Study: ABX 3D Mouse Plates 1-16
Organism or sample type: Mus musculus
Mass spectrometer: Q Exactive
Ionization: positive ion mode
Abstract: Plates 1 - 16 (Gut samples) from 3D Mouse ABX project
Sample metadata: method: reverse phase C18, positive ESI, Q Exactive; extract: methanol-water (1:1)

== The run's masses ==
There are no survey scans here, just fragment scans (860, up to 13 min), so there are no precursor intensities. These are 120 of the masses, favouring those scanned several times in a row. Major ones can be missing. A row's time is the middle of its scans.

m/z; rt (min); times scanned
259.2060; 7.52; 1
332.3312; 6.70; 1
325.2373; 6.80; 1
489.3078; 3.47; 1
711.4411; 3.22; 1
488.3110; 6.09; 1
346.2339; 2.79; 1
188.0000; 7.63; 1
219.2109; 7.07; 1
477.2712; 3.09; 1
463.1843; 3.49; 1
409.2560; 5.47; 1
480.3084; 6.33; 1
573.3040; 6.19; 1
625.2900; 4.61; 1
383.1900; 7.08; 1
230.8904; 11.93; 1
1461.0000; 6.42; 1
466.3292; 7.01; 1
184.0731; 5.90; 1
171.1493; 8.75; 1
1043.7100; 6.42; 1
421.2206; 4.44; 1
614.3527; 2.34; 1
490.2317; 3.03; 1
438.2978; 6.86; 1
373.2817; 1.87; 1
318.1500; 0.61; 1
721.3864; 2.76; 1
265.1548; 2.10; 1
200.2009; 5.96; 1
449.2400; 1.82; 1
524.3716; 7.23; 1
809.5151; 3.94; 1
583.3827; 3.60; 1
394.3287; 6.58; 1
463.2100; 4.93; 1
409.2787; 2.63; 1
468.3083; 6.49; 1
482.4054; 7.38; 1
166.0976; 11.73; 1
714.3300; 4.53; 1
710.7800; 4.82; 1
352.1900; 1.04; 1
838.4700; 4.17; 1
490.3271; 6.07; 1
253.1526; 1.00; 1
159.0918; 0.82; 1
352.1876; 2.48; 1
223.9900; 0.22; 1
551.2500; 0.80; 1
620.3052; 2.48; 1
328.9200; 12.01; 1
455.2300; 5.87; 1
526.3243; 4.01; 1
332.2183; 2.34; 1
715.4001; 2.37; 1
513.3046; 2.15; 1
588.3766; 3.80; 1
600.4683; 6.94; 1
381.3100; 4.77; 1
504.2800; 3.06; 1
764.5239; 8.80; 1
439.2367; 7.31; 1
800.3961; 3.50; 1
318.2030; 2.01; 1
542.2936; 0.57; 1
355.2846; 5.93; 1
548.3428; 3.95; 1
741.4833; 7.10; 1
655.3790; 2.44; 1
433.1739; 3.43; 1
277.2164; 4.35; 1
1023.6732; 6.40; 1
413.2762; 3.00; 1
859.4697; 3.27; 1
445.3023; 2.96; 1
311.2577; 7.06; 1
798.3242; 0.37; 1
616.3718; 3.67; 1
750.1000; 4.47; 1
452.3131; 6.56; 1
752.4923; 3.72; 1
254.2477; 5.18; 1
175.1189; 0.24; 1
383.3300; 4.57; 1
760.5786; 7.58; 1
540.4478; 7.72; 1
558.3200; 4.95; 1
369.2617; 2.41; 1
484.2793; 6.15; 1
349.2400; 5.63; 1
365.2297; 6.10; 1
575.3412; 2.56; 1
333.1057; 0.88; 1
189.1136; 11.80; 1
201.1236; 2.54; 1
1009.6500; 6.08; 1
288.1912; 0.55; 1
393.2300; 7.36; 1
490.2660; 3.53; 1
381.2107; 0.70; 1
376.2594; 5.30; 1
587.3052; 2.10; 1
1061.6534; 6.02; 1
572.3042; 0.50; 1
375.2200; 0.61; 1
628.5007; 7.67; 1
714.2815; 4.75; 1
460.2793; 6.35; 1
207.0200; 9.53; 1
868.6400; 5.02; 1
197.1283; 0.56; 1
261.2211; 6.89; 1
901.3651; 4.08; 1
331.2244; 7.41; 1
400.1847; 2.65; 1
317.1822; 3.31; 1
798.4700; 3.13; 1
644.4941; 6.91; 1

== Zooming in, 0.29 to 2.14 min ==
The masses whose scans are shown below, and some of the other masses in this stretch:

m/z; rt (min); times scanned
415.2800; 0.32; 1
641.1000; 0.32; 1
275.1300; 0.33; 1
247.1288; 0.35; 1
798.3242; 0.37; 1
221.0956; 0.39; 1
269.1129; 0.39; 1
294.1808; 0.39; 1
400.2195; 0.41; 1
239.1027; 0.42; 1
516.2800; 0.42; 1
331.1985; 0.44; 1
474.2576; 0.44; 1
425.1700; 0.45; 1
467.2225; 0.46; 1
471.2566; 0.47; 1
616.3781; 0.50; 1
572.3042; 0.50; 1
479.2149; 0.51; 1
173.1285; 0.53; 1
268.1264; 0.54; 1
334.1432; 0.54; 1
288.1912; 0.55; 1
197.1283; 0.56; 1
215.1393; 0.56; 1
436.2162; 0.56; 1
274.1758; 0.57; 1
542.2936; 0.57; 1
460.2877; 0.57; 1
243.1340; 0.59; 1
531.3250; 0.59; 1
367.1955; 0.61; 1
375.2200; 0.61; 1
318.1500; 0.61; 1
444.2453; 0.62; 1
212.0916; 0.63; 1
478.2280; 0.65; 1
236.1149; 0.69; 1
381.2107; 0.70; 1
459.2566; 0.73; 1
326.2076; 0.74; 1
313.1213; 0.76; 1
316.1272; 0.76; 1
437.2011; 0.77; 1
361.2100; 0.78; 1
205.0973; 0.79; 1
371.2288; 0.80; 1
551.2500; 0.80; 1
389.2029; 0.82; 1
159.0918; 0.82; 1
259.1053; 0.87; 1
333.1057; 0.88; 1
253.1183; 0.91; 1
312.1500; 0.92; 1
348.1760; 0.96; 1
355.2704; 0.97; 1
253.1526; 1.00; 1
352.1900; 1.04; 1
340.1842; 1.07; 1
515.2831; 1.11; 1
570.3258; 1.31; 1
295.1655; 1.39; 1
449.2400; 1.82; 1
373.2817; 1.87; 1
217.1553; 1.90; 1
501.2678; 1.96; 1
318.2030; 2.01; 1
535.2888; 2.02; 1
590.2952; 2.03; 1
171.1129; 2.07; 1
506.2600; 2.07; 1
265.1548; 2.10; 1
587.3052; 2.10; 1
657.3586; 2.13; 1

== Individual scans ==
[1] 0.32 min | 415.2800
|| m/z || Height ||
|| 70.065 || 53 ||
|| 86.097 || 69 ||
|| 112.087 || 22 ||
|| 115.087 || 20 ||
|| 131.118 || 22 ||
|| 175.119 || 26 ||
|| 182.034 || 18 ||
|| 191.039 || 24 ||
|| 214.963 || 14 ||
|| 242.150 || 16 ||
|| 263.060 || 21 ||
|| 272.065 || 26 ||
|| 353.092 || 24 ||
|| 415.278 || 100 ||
Fragments with one fitting formula: 131.118 C6H15N2O+, 115.087 C5H11N2O+, 112.087 C5H10N3+, 86.097 C5H12N+, 70.065 C4H8N+. No formula scored well. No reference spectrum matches.

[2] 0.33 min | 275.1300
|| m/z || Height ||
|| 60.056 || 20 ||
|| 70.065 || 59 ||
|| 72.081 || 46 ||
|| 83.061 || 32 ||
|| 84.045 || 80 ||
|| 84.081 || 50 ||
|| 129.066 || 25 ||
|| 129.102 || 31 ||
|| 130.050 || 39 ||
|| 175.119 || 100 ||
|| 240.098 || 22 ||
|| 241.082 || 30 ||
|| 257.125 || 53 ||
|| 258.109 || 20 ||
Fragments with one fitting formula: 84.081 C5H10N+, 83.061 C4H7N2+, 72.081 C4H10N+, 70.065 C4H8N+. No formula scored well. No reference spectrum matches.

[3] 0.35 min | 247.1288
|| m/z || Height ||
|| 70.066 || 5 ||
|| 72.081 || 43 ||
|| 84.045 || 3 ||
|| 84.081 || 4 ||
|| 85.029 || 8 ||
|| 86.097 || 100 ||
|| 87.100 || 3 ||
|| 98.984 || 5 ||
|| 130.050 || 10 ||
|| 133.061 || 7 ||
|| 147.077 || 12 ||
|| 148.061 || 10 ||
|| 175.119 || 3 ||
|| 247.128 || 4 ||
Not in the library, but it fragments like Leu-Glu (CC(C)CC(N)C(=O)NC(CCC(=O)O)C(=O)O) offset by -14.0157 = -CH2. (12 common, 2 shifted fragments) Likely C10H18N2O5, observed as [M+H]+. Reads as one CH2 fewer (demethylated form or lower homolog). The link is tentative.
Peaks: m/z 70.066 C4H8N+ (C6H11NO5 lost); m/z 72.081 C4H10N+ (C6H9NO5 lost); m/z 84.045 C4H6NO+ (C6H13NO4 lost); m/z 84.081 C5H10N+ (C5H9NO5 lost); m/z 85.029 C4H5O2+ (C6H14N2O3 lost); m/z 86.097 C5H12N+ (C5H7NO5 lost); m/z 130.050 C5H8NO3+ (C5H11NO2 lost); m/z 133.061 C4H9N2O3+ (C6H10O2 lost); m/z 147.077 C5H11N2O3+ (C5H8O2 lost); m/z 148.061 C5H10NO4+ (C5H9NO lost); m/z 247.128 C10H19N2O5+ precursor

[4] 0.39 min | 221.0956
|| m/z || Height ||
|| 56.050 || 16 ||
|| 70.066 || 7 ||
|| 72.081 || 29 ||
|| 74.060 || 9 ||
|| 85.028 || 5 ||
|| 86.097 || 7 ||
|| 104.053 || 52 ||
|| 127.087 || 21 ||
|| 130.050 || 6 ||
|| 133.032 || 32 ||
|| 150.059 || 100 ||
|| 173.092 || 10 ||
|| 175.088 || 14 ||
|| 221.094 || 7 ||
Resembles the [M+H]+ spectrum of Glycyl-dl-methionine (CSCCC(NC(=O)CN)C(=O)O, m/z 207.0798); the precursor differs by +CH2. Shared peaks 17, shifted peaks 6. Ion C8H17N2O3S+, neutral C8H16N2O3S. Suggests one more CH2 (methylated form or homolog). The scaffold is a hypothesis.
Peaks: m/z 56.050 C3H6N+ (C5H11NO3S lost); m/z 70.066 C4H8N+ (C4H9NO3S lost); m/z 72.081 C4H10N+ (C4H7NO3S lost); m/z 74.060 C3H8NO+ (C5H9NO2S lost); m/z 86.097 C5H12N+ (C3H5NO3S lost); m/z 104.053 C4H10NS+ (C4H7NO3 lost); m/z 127.087 C6H11N2O+ (C2H6O2S lost); m/z 130.050 C5H8NO3+ (C3H9NS lost); m/z 133.032 C5H9O2S+ (C3H8N2O lost); m/z 150.059 C5H12NO2S+ (C3H5NO lost); m/z 173.092 C7H13N2O3+ (CH4S lost); m/z 221.094 C8H17N2O3S+ precursor

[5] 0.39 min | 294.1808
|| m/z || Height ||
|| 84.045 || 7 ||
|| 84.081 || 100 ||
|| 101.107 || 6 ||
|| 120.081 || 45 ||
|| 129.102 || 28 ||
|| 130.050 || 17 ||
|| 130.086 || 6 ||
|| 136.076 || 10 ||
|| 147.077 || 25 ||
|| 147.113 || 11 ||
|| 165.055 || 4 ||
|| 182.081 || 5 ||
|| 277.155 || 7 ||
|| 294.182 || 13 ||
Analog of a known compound (NCCCCC(NC(=O)Cc1ccccc1)C(=O)O); mass difference +29.0265, +CH3N. 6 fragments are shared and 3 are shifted. Likely C15H23N3O3, observed as [M+H]+. Treat the relationship as a lead only.
Peaks: m/z 84.081 C5H10N+; m/z 101.107 C5H13N2+ (C10H11NO3 lost); m/z 120.081 C8H10N+ (C7H14N2O3 lost); m/z 129.102 C6H13N2O+ (C9H11NO2 lost); m/z 130.086 C6H12NO2+ (C9H12N2O lost); m/z 136.076 C8H10NO+ (C7H14N2O2 lost); m/z 147.113 C6H15N2O2+ (C9H9NO lost); m/z 277.155 C15H21N2O3+ (NH3 lost); m/z 294.182 C15H24N3O3+ precursor

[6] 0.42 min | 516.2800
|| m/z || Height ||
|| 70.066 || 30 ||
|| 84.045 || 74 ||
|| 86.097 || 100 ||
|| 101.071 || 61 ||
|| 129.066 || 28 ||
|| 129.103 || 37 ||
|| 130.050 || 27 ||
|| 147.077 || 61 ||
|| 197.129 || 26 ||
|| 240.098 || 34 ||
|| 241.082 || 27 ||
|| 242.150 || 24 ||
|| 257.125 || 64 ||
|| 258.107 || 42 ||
C21H38N7O8+; most likely C21H37N7O8 as [M+H]+. No structure assigned. Confidence 0.92. Class: Polypeptides.
Peaks: m/z 70.066 C4H8N+; m/z 84.045 C4H6NO+; m/z 86.097 C5H12N+; m/z 101.071 C4H9N2O+; m/z 129.066 C5H9N2O2+; m/z 129.103 C6H13N2O+; m/z 130.050 C5H8NO3+; m/z 147.077 C5H11N2O3+; m/z 197.129 C10H17N2O2+; m/z 240.098 C10H14N3O4+; m/z 241.082 C10H13N2O5+; m/z 242.150 C11H20N3O3+; m/z 257.125 C10H17N4O4+

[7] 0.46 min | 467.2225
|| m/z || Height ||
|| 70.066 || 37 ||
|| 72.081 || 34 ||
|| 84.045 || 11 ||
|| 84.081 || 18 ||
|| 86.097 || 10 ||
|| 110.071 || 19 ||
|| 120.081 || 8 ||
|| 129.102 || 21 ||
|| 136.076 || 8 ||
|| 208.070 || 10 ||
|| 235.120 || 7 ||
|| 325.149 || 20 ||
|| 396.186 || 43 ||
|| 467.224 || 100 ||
C18H32N6NaO7+; most likely C18H32N6O7 as [M+Na]+. No structure assigned. Confidence 0.90. Class: Carboxylic acids and derivatives. This ion alone may not settle the call.
Peaks: m/z 70.066 C4H8N+; m/z 72.081 C4H10N+; m/z 84.045 C4H6NO+; m/z 84.081 C5H10N+; m/z 86.097 C5H12N+; m/z 110.071 C5H8N3+; m/z 120.081 C8H10N+; m/z 129.102 C6H13N2O+; m/z 136.076 C8H10NO+; m/z 208.070 C7H11N3NaO3+; m/z 325.149 C12H22N4NaO5+ (C6H10N2O2 lost); m/z 396.186 C15H27N5NaO6+ (C3H5NO lost); m/z 467.224 C18H32N6NaO7+ precursor

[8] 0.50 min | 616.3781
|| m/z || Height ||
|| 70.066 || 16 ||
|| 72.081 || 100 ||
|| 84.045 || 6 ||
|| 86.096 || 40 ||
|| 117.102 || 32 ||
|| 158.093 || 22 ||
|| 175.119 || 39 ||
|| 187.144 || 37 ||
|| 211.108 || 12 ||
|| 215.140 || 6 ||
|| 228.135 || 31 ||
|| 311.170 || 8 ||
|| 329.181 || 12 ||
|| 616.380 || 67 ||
C26H50N9O8+; most likely C26H49N9O8 as [M+H]+. No structure assigned. Confidence 0.98. Class: Polypeptides.
Peaks: m/z 70.066 C4H8N+; m/z 72.081 C4H10N+; m/z 84.045 C4H6NO+; m/z 86.096 C5H12N+; m/z 117.102 C5H13N2O+; m/z 158.093 C6H12N3O2+; m/z 175.119 C6H15N4O2+; m/z 187.144 C9H19N2O2+; m/z 211.108 C10H15N2O3+; m/z 215.140 C10H19N2O3+; m/z 228.135 C10H18N3O3+; m/z 311.170 C13H27O8+; m/z 329.181 C14H25N4O5+; m/z 616.380 C26H50N9O8+ precursor

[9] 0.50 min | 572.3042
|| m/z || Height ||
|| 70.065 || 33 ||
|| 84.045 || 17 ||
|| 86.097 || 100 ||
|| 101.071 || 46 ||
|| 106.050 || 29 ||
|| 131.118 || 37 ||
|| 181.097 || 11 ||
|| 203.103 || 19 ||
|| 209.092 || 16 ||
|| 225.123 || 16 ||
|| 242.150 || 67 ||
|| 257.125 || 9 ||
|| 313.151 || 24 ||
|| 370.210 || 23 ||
C24H42N7O9+; most likely C24H41N7O9 as [M+H]+. No structure assigned. Confidence 0.92. Class: Polypeptides.
Peaks: m/z 70.065 C4H8N+; m/z 84.045 C4H6NO+; m/z 86.097 C5H12N+; m/z 101.071 C4H9N2O+; m/z 106.050 C3H8NO3+; m/z 131.118 C6H15N2O+; m/z 181.097 C9H13N2O2+; m/z 203.103 C8H15N2O4+; m/z 209.092 C10H13N2O3+; m/z 225.123 C11H17N2O3+; m/z 242.150 C11H20N3O3+; m/z 257.125 C10H17N4O4+; m/z 370.210 C16H28N5O5+
Possible structures for C24H41N7O9 [M+H]+ (probability): CC(C)CC(N)C(=O)NC(CCC(N)=O)C(=O)NC(CCC(N)=O)C(=O)N1CCCC1C(=O)NC(CO)C(=O)O (in silico): 0.19; other: 0.81

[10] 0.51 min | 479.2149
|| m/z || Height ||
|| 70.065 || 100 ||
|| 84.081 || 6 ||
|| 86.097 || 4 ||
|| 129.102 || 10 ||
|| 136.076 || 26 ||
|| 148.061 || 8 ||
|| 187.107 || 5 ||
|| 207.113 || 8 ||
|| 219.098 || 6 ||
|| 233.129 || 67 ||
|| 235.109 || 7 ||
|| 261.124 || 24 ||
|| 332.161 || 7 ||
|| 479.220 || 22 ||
C22H31N4O8+; most likely C22H30N4O8 as [M+H]+. No structure assigned. Confidence 1.00. Class: Polypeptides.
Peaks: m/z 70.065 C4H8N+; m/z 84.081 C5H10N+; m/z 86.097 C5H12N+; m/z 129.102 C6H13N2O+; m/z 136.076 C8H10NO+; m/z 148.061 C5H10NO4+; m/z 187.107 C8H15N2O3+; m/z 207.113 C11H15N2O2+; m/z 219.098 C8H15N2O5+; m/z 233.129 C13H17N2O2+; m/z 235.109 C12H15N2O3+; m/z 261.124 C14H17N2O3+; m/z 332.161 C17H22N3O4+ (C5H9NO4 lost)
Possible structures for C22H30N4O8 [M+H]+ (probability): CC(NC(=O)C(Cc1ccc(O)cc1)NC(=O)C1CCCN1)C(=O)NC(CCC(=O)O)C(=O)O (in silico): 0.21; other: 0.79

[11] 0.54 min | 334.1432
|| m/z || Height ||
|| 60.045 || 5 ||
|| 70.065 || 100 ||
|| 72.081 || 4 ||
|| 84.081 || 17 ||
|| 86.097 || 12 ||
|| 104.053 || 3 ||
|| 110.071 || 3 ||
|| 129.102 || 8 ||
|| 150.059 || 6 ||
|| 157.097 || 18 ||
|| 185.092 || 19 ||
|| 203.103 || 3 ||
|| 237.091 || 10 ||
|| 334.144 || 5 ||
C13H24N3O5S+; most likely C13H23N3O5S as [M+H]+. No structure assigned. Confidence 1.00. Class: Carboxylic acids and derivatives.
Peaks: m/z 60.045 C2H6NO+; m/z 70.065 C4H8N+; m/z 84.081 C5H10N+; m/z 86.097 C5H12N+; m/z 129.102 C6H13N2O+; m/z 150.059 C5H12NO2S+ (C8H12N2O3 lost); m/z 157.097 C7H13N2O2+ (C6H11NO3S lost); m/z 185.092 C8H13N2O3+ (C5H11NO2S lost); m/z 237.091 C8H17N2O4S+ (C5H7NO lost); m/z 334.144 C13H24N3O5S+ precursor
Possible structures for C13H23N3O5S [M+H]+ (probability): Pro-Ser-Met, CSCCC(NC(=O)C(CO)NC(=O)C1CCCN1)C(=O)O: 0.43; other: 0.57

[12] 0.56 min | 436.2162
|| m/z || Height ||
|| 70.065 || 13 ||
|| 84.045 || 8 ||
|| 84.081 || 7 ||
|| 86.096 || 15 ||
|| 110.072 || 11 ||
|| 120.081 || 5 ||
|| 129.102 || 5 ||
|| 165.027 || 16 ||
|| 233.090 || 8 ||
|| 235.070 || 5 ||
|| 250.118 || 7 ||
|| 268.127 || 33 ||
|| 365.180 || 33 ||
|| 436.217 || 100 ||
C18H31N5NaO6+; most likely C18H31N5O6 as [M+Na]+. No structure assigned. Confidence 0.99. Class: Polypeptides.
Peaks: m/z 70.065 C4H8N+; m/z 84.045 C4H6NO+; m/z 84.081 C5H10N+; m/z 86.096 C5H12N+; m/z 110.072 C5H8N3+; m/z 120.081 C8H10N+; m/z 129.102 C6H13N2O+; m/z 165.027 C5H6N2NaO3+; m/z 233.090 C10H14N2NaO3+; m/z 235.070 C9H12N2NaO4+; m/z 268.127 C10H19N3NaO4+ (C8H12N2O2 lost); m/z 365.180 C15H26N4NaO5+ (C3H5NO lost); m/z 436.217 C18H31N5NaO6+ precursor
Possible structures for C18H31N5O6 [M+Na]+ (probability): CC(C)CC(N)C(=O)NC(CC(N)=O)C(=O)N1CCCC1C(=O)NC(C)C(=O)O (in silico): 0.15; CCC(C)C(N)C(=O)NC(CC(N)=O)C(=O)N1CCCC1C(=O)NC(C)C(=O)O (in silico): 0.06; other: 0.79

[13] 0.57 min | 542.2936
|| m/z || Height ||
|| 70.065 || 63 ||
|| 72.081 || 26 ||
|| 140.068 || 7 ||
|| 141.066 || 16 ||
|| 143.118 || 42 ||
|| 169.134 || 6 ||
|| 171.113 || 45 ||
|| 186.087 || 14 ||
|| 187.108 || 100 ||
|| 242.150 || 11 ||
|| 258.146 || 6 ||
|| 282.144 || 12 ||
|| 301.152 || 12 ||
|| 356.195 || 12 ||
C23H40N7O8+; most likely C23H39N7O8 as [M+H]+. No structure assigned. Confidence 0.90. Class: Polypeptides.
Peaks: m/z 70.065 C4H8N+; m/z 72.081 C4H10N+; m/z 141.066 C6H9N2O2+; m/z 143.118 C7H15N2O+; m/z 169.134 C9H17N2O+; m/z 171.113 C8H15N2O2+; m/z 186.087 C7H12N3O3+; m/z 187.108 C8H15N2O3+; m/z 242.150 C11H20N3O3+; m/z 301.152 C12H21N4O5+

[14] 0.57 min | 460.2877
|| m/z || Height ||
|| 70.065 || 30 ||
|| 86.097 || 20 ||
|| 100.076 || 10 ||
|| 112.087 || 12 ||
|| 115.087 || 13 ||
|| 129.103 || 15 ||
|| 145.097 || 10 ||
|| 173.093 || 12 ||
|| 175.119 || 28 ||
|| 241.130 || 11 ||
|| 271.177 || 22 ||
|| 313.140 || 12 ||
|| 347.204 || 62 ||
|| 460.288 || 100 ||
C19H38N7O6+; most likely C19H37N7O6 as [M+H]+. No structure assigned. Confidence 0.95.
Peaks: m/z 70.065 C4H8N+; m/z 86.097 C5H12N+; m/z 100.076 C5H10NO+; m/z 112.087 C5H10N3+; m/z 115.087 C5H11N2O+; m/z 129.103 C6H13N2O+; m/z 145.097 C6H13N2O2+; m/z 173.093 C7H13N2O3+; m/z 175.119 C6H15N4O2+; m/z 241.130 C10H17N4O3+; m/z 271.177 C12H23N4O3+ (C7H15N3O3 lost); m/z 313.140 C14H21N2O6+ (C5H17N5 lost); m/z 347.204 C13H27N6O5+ (C6H11NO lost); m/z 460.288 C19H38N7O6+ precursor
Possible structures for C19H37N7O6 [M+H]+ (probability): CCC(C)C(NC(=O)C(CCCNC(=N)N)NC(=O)C(NC(=O)C(C)N)C(C)O)C(=O)O (in silico): 0.08; CC(C)CC(NC(=O)C(CCCNC(=N)N)NC(=O)C(NC(=O)C(C)N)C(C)O)C(=O)O (in silico): 0.07; other: 0.85

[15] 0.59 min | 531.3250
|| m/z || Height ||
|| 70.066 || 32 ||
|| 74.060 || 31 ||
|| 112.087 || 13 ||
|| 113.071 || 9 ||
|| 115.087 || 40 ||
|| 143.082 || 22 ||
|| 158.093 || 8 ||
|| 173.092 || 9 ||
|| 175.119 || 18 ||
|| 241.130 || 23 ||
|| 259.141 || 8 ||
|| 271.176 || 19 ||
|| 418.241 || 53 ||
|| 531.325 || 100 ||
C22H43N8O7+; most likely C22H42N8O7 as [M+H]+. No structure assigned. Confidence 0.93.
Peaks: m/z 70.066 C4H8N+; m/z 74.060 C3H8NO+; m/z 112.087 C5H10N3+; m/z 113.071 C5H9N2O+; m/z 115.087 C5H11N2O+; m/z 143.082 C6H11N2O2+; m/z 158.093 C6H12N3O2+; m/z 173.092 C7H13N2O3+; m/z 175.119 C6H15N4O2+; m/z 241.130 C10H17N4O3+; m/z 259.141 C10H19N4O4+; m/z 271.176 C12H23N4O3+; m/z 418.241 C16H32N7O6+ (C6H11NO lost); m/z 531.325 C22H43N8O7+ precursor
Possible structures for C22H42N8O7 [M+H]+ (probability): CC(C)CC(NC(=O)C(CCCNC(=N)N)NC(=O)C(NC(=O)C(C)NC(=O)C(C)N)C(C)O)C(=O)O (in silico): 0.08; CCC(C)C(NC(=O)C(CCCNC(=N)N)NC(=O)C(NC(=O)C(C)NC(=O)C(C)N)C(C)O)C(=O)O (in silico): 0.04; other: 0.88

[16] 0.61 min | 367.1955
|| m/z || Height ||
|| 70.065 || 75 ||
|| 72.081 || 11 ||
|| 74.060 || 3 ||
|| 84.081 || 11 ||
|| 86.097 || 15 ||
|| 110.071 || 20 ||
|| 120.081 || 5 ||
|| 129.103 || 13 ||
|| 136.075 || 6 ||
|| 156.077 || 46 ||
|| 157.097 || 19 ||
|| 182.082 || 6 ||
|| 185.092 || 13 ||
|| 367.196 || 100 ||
C15H28N4NaO5+; most likely C15H28N4O5 as [M+Na]+. No structure assigned. This ion alone may not settle the call. Confidence 0.90.
Peaks: m/z 70.065 C4H8N+; m/z 72.081 C4H10N+; m/z 74.060 C3H8NO+; m/z 84.081 C5H10N+; m/z 86.097 C5H12N+; m/z 110.071 C5H8N3+; m/z 120.081 C8H10N+; m/z 129.103 C6H13N2O+; m/z 136.075 C8H10NO+; m/z 156.077 C6H10N3O2+; m/z 157.097 C7H13N2O2+; m/z 182.082 C9H12NO3+ (C6H16N3NaO2 lost); m/z 185.092 C8H13N2O3+ (C7H15N2NaO2 lost); m/z 367.196 C15H28N4NaO5+ precursor

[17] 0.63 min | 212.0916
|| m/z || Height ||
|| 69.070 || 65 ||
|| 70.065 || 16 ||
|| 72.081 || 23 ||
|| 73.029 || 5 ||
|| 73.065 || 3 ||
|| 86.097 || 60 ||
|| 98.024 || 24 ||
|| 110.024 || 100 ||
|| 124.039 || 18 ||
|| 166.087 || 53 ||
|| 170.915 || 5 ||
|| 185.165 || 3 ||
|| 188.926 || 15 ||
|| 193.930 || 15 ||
The ion is C10H14NO4+. Confidence 1.00. Class: Carboxylic acids and derivatives.
Peaks: m/z 69.070 C5H9+ (C5H5NO4 lost); m/z 70.065 C4H8N+ (C6H6O4 lost); m/z 72.081 C4H10N+ (C6H4O4 lost); m/z 73.029 C3H5O2+ (C7H9NO2 lost); m/z 98.024 C4H4NO2+ (C6H10O2 lost); m/z 110.024 C5H4NO2+ (C5H10O2 lost); m/z 124.039 C6H6NO2+ (C4H8O2 lost); m/z 166.087 C9H12NO2+ (CH2O2 lost)

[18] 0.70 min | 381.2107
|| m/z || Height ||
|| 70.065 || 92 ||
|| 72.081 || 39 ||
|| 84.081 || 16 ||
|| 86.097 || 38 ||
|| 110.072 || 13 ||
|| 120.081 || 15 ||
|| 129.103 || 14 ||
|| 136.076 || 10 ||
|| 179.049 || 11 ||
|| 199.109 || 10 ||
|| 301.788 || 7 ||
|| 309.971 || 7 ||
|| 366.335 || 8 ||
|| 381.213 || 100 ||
C16H30N4NaO5+; most likely C16H30N4O5 as [M+Na]+. No structure assigned. Confidence 0.92. Class: Polypeptides. This ion alone may not settle the call.
Peaks: m/z 70.065 C4H8N+; m/z 72.081 C4H10N+; m/z 84.081 C5H10N+; m/z 86.097 C5H12N+; m/z 110.072 C5H8N3+; m/z 120.081 C8H10N+; m/z 129.103 C6H13N2O+; m/z 136.076 C8H10NO+; m/z 179.049 C13H7O+; m/z 199.109 C12H16NaO+ (C4H14N4O4 lost); m/z 381.213 C16H30N4NaO5+ precursor

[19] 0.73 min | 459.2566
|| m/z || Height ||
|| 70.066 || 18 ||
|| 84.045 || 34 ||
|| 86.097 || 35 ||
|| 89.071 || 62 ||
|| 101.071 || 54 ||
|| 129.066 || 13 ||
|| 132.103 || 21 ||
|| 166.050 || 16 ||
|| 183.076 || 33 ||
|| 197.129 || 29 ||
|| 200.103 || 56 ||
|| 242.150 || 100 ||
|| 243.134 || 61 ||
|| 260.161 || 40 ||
C19H35N6O7+; most likely C19H34N6O7 as [M+H]+. No structure assigned. Confidence 0.99. Class: Polypeptides.
Peaks: m/z 70.066 C4H8N+; m/z 84.045 C4H6NO+; m/z 86.097 C5H12N+; m/z 89.071 C3H9N2O+; m/z 101.071 C4H9N2O+; m/z 129.066 C5H9N2O2+; m/z 132.103 C6H14NO2+; m/z 166.050 C8H8NO3+; m/z 183.076 C8H11N2O3+; m/z 197.129 C10H17N2O2+; m/z 200.103 C8H14N3O3+; m/z 242.150 C11H20N3O3+; m/z 243.134 C11H19N2O4+; m/z 260.161 C11H22N3O4+ (C8H13N3O3 lost)
Possible structures for C19H34N6O7 [M+H]+ (probability): CC(C)CC(NC(=O)C(CCC(N)=O)NC(=O)C(CCC(N)=O)NC(=O)C(C)N)C(=O)O (in silico): 0.15; CCC(C)C(NC(=O)C(CCC(N)=O)NC(=O)C(CCC(N)=O)NC(=O)C(C)N)C(=O)O (in silico): 0.05; other: 0.80

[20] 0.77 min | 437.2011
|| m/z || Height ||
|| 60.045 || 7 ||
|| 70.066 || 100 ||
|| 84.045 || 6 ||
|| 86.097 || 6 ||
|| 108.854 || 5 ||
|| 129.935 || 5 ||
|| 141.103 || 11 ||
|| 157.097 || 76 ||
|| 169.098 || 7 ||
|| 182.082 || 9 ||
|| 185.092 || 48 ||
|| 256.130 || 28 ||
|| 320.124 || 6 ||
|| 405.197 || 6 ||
C20H29N4O7+; most likely C20H28N4O7 as [M+H]+. No structure assigned. Confidence 0.98. Class: Polypeptides.
Peaks: m/z 60.045 C2H6NO+; m/z 70.066 C4H8N+; m/z 84.045 C4H6NO+; m/z 86.097 C5H12N+; m/z 141.103 C7H13N2O+; m/z 157.097 C7H13N2O2+; m/z 169.098 C8H13N2O2+; m/z 182.082 C9H12NO3+; m/z 185.092 C8H13N2O3+; m/z 256.130 C11H18N3O4+ (C9H11NO3 lost); m/z 320.124 C15H18N3O5+ (C5H11NO2 lost)
Possible structures for C20H28N4O7 [M+H]+ (probability): CC(NC(=O)C1CCCN1C(=O)C(N)CO)C(=O)NC(Cc1ccc(O)cc1)C(=O)O (in silico): 0.22; other: 0.78

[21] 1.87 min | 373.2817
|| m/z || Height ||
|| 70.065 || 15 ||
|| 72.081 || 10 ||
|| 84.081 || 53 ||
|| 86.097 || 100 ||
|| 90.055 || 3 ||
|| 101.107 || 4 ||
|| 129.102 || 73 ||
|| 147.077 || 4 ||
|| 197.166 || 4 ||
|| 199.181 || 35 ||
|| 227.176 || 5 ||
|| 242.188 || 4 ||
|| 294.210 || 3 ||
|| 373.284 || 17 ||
C18H37N4O4+; most likely C18H36N4O4 as [M+H]+. No structure assigned. Confidence 0.98. Class: Polypeptides.
Peaks: m/z 70.065 C4H8N+; m/z 72.081 C4H10N+; m/z 84.081 C5H10N+; m/z 86.097 C5H12N+; m/z 129.102 C6H13N2O+; m/z 147.077 C5H11N2O3+; m/z 199.181 C11H23N2O+ (C7H14N2O3 lost); m/z 227.176 C12H23N2O2+ (C6H14N2O2 lost); m/z 373.284 C18H37N4O4+ precursor
Possible structures for C18H36N4O4 [M+H]+ (probability): Lys-Leu-Leu, CC(C)CC(NC(=O)C(CC(C)C)NC(=O)C(N)CCCCN)C(=O)O: 0.08; Lys-Leu-Ile, CCC(C)C(NC(=O)C(CC(C)C)NC(=O)C(N)CCCCN)C(=O)O: 0.04; Lys-Ile-Leu, CCC(C)C(NC(=O)C(N)CCCCN)C(=O)NC(CC(C)C)C(=O)O: 0.04; Lys-Ile-Ile, CCC(C)C(NC(=O)C(NC(=O)C(N)CCCCN)C(C)CC)C(=O)O: 0.04; other: 0.80

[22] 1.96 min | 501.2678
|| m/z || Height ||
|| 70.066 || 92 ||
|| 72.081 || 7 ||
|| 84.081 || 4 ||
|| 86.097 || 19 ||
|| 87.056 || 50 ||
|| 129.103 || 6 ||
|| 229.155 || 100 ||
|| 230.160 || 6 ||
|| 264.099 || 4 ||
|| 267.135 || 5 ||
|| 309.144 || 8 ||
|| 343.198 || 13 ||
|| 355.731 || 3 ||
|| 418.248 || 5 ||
Tentative composition C21H37N6O8+. Confidence 0.57.
Peaks: m/z 70.066 C4H8N+; m/z 72.081 C4H10N+; m/z 86.097 C5H12N+; m/z 87.056 C3H7N2O+; m/z 129.103 C6H13N2O+; m/z 229.155 C11H21N2O3+; m/z 343.198 C15H27N4O5+ (C6H10N2O3 lost)

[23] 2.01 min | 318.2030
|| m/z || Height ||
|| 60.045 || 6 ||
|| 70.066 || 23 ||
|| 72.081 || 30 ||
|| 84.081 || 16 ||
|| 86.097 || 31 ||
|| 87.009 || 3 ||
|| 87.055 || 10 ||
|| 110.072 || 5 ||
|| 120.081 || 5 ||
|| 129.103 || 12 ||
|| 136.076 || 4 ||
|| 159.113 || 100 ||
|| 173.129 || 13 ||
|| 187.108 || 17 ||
C14H28N3O5+; most likely C14H27N3O5 as [M+H]+. No structure assigned. Confidence 0.96. Class: Carboxylic acids and derivatives.
Peaks: m/z 60.045 C2H6NO+; m/z 70.066 C4H8N+; m/z 72.081 C4H10N+; m/z 84.081 C5H10N+; m/z 86.097 C5H12N+; m/z 87.055 C3H7N2O+; m/z 110.072 C5H8N3+; m/z 120.081 C8H10N+; m/z 129.103 C6H13N2O+ (C8H15NO4 lost); m/z 159.113 C7H15N2O2+ (C7H13NO3 lost); m/z 173.129 C8H17N2O2+ (C6H11NO3 lost); m/z 187.108 C8H15N2O3+ (C6H13NO2 lost)
Possible structures for C14H27N3O5 [M+H]+ (probability): Ser-Val-Ile, CCC(C)C(NC(=O)C(NC(=O)C(N)CO)C(C)C)C(=O)O: 0.20; Ser-Val-Leu, CC(C)CC(NC(=O)C(NC(=O)C(N)CO)C(C)C)C(=O)O: 0.15; Ser-Leu-Val, CC(C)CC(NC(=O)C(N)CO)C(=O)NC(C(=O)O)C(C)C: 0.07; other: 0.58

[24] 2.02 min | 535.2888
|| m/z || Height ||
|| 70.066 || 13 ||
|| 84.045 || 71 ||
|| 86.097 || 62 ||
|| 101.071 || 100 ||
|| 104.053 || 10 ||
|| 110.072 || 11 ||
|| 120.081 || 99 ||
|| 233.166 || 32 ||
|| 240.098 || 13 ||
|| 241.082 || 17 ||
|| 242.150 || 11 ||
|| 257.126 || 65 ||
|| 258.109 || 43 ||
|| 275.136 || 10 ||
Fragments with one fitting formula: 120.081 C8H10N+, 110.072 C5H8N3+, 101.071 C4H9N2O+, 86.097 C5H12N+, 84.045 C4H6NO+, 70.066 C4H8N+. No formula scored well. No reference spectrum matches.

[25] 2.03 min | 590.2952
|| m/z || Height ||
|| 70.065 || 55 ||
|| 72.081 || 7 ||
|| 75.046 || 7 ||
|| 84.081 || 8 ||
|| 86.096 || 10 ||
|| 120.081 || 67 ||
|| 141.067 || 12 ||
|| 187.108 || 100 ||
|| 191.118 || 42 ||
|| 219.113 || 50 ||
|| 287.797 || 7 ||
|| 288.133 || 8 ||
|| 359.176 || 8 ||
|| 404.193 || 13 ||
Fragments with one fitting formula: 141.067 C6H9N2O2+, 120.081 C8H10N+, 86.096 C5H12N+, 84.081 C5H10N+, 72.081 C4H10N+, 70.065 C4H8N+. No formula scored well. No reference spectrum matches.

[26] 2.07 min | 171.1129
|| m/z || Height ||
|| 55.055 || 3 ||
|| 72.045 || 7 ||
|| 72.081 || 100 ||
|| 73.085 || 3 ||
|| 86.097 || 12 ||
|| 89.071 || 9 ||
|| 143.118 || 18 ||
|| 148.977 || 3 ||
C8H15N2O2+; most likely C8H14N2O2 as [M+H]+. No structure assigned. Confidence 0.88. Class: Carboxylic acids and derivatives.
Peaks: m/z 72.045 C3H6NO+ (C5H9NO lost); m/z 72.081 C4H10N+ (C4H5NO2 lost); m/z 86.097 C5H12N+ (C3H3NO2 lost); m/z 89.071 C3H9N2O+ (C5H6O lost); m/z 143.118 C7H15N2O+ (CO lost)
Possible structures for C8H14N2O2 [M+H]+ (probability): 2-methyl-5-propan-2-yl-2,5-dihydropyrazine-3,6-diol, CC1N=C(O)C(C(C)C)N=C1O: 0.35; other: 0.65

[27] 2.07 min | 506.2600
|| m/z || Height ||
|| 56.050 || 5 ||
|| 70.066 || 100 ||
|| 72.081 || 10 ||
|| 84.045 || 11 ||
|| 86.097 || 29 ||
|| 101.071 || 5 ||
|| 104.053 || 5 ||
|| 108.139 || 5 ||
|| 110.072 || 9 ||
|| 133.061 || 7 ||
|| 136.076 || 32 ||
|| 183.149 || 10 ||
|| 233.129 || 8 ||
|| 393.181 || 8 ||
Tentative composition C22H37N5NaO7+. This ion alone may not settle the call. Confidence 0.80.
Peaks: m/z 56.050 C3H6N+; m/z 70.066 C4H8N+; m/z 72.081 C4H10N+; m/z 84.045 C4H6NO+; m/z 86.097 C5H12N+; m/z 101.071 C4H9N2O+; m/z 110.072 C5H8N3+; m/z 133.061 C4H9N2O3+; m/z 136.076 C8H10NO+; m/z 183.149 C10H19N2O+; m/z 233.129 C13H17N2O2+

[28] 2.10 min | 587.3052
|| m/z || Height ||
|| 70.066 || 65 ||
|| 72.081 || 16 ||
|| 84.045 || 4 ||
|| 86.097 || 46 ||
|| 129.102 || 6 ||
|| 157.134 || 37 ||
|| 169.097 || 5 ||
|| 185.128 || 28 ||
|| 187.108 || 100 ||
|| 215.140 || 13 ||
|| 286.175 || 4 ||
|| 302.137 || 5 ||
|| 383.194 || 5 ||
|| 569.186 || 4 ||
C25H43N6O10+; most likely C25H42N6O10 as [M+H]+. No structure assigned. Confidence 0.82. Class: Polypeptides.
Peaks: m/z 70.066 C4H8N+; m/z 72.081 C4H10N+; m/z 84.045 C4H6NO+; m/z 86.097 C5H12N+; m/z 129.102 C6H13N2O+; m/z 157.134 C8H17N2O+; m/z 169.097 C8H13N2O2+; m/z 185.128 C9H17N2O2+; m/z 187.108 C8H15N2O3+; m/z 215.140 C10H19N2O3+

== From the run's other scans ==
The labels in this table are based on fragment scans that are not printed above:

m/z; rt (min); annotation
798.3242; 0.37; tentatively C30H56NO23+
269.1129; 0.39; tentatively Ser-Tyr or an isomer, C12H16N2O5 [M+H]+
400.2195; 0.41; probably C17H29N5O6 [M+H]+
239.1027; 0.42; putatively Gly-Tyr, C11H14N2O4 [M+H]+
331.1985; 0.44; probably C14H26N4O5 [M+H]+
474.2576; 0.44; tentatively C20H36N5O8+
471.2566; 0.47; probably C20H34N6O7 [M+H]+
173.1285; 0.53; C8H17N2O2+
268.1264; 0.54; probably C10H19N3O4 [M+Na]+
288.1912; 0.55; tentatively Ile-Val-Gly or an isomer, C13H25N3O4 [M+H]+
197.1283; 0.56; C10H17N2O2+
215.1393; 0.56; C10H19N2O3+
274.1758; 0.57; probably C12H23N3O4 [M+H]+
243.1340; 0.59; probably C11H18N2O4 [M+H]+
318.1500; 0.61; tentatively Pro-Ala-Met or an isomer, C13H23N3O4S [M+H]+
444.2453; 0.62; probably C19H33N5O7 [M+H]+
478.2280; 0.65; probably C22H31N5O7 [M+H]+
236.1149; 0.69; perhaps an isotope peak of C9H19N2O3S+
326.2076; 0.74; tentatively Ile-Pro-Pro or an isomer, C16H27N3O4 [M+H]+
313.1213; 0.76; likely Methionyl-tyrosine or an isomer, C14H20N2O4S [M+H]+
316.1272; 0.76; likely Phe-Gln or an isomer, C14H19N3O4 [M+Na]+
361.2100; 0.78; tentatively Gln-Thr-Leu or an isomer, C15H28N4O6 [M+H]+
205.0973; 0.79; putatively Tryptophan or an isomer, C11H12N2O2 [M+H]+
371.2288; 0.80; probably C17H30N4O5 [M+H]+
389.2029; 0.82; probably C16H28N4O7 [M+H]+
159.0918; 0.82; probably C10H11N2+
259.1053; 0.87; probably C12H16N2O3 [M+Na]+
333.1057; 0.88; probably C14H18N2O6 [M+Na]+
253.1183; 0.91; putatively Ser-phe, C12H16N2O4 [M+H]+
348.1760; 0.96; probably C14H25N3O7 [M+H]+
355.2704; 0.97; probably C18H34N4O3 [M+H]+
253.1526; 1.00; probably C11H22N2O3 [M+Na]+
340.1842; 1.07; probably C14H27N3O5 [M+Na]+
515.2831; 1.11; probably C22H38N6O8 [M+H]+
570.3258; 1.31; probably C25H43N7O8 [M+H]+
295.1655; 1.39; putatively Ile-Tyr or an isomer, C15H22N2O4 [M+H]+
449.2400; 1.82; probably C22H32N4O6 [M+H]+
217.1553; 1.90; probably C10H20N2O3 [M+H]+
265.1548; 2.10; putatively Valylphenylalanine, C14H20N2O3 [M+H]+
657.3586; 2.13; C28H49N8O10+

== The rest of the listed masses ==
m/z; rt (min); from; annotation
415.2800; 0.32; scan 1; no label
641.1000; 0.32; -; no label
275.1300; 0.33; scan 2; no label
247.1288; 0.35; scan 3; probably C10H18N2O5 [M+H]+
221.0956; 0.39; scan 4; probably C8H16N2O3S [M+H]+
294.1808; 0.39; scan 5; probably C15H23N3O3 [M+H]+
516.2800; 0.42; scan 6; probably C21H37N7O8 [M+H]+
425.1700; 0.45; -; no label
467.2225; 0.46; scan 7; probably C18H32N6O7 [M+Na]+
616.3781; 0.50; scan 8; probably C26H49N9O8 [M+H]+
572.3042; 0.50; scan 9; probably C24H41N7O9 [M+H]+
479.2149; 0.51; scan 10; probably C22H30N4O8 [M+H]+
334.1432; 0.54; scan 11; probably C13H23N3O5S [M+H]+
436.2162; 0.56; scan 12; probably C18H31N5O6 [M+Na]+
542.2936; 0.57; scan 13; probably C23H39N7O8 [M+H]+
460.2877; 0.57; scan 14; probably C19H37N7O6 [M+H]+
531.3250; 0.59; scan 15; probably C22H42N8O7 [M+H]+
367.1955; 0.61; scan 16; probably C15H28N4O5 [M+Na]+
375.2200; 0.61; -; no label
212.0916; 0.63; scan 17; C10H14NO4+
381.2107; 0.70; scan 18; probably C16H30N4O5 [M+Na]+
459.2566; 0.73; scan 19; probably C19H34N6O7 [M+H]+
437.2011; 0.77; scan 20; probably C20H28N4O7 [M+H]+
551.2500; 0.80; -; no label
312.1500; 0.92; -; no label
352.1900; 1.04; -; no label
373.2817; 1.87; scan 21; probably C18H36N4O4 [M+H]+
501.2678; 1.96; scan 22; tentatively C21H37N6O8+
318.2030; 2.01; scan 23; probably C14H27N3O5 [M+H]+
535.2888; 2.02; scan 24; no label
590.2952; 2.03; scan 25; no label
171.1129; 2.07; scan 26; probably C8H14N2O2 [M+H]+
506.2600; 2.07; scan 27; tentatively C22H37N5NaO7+
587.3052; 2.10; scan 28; probably C25H42N6O10 [M+H]+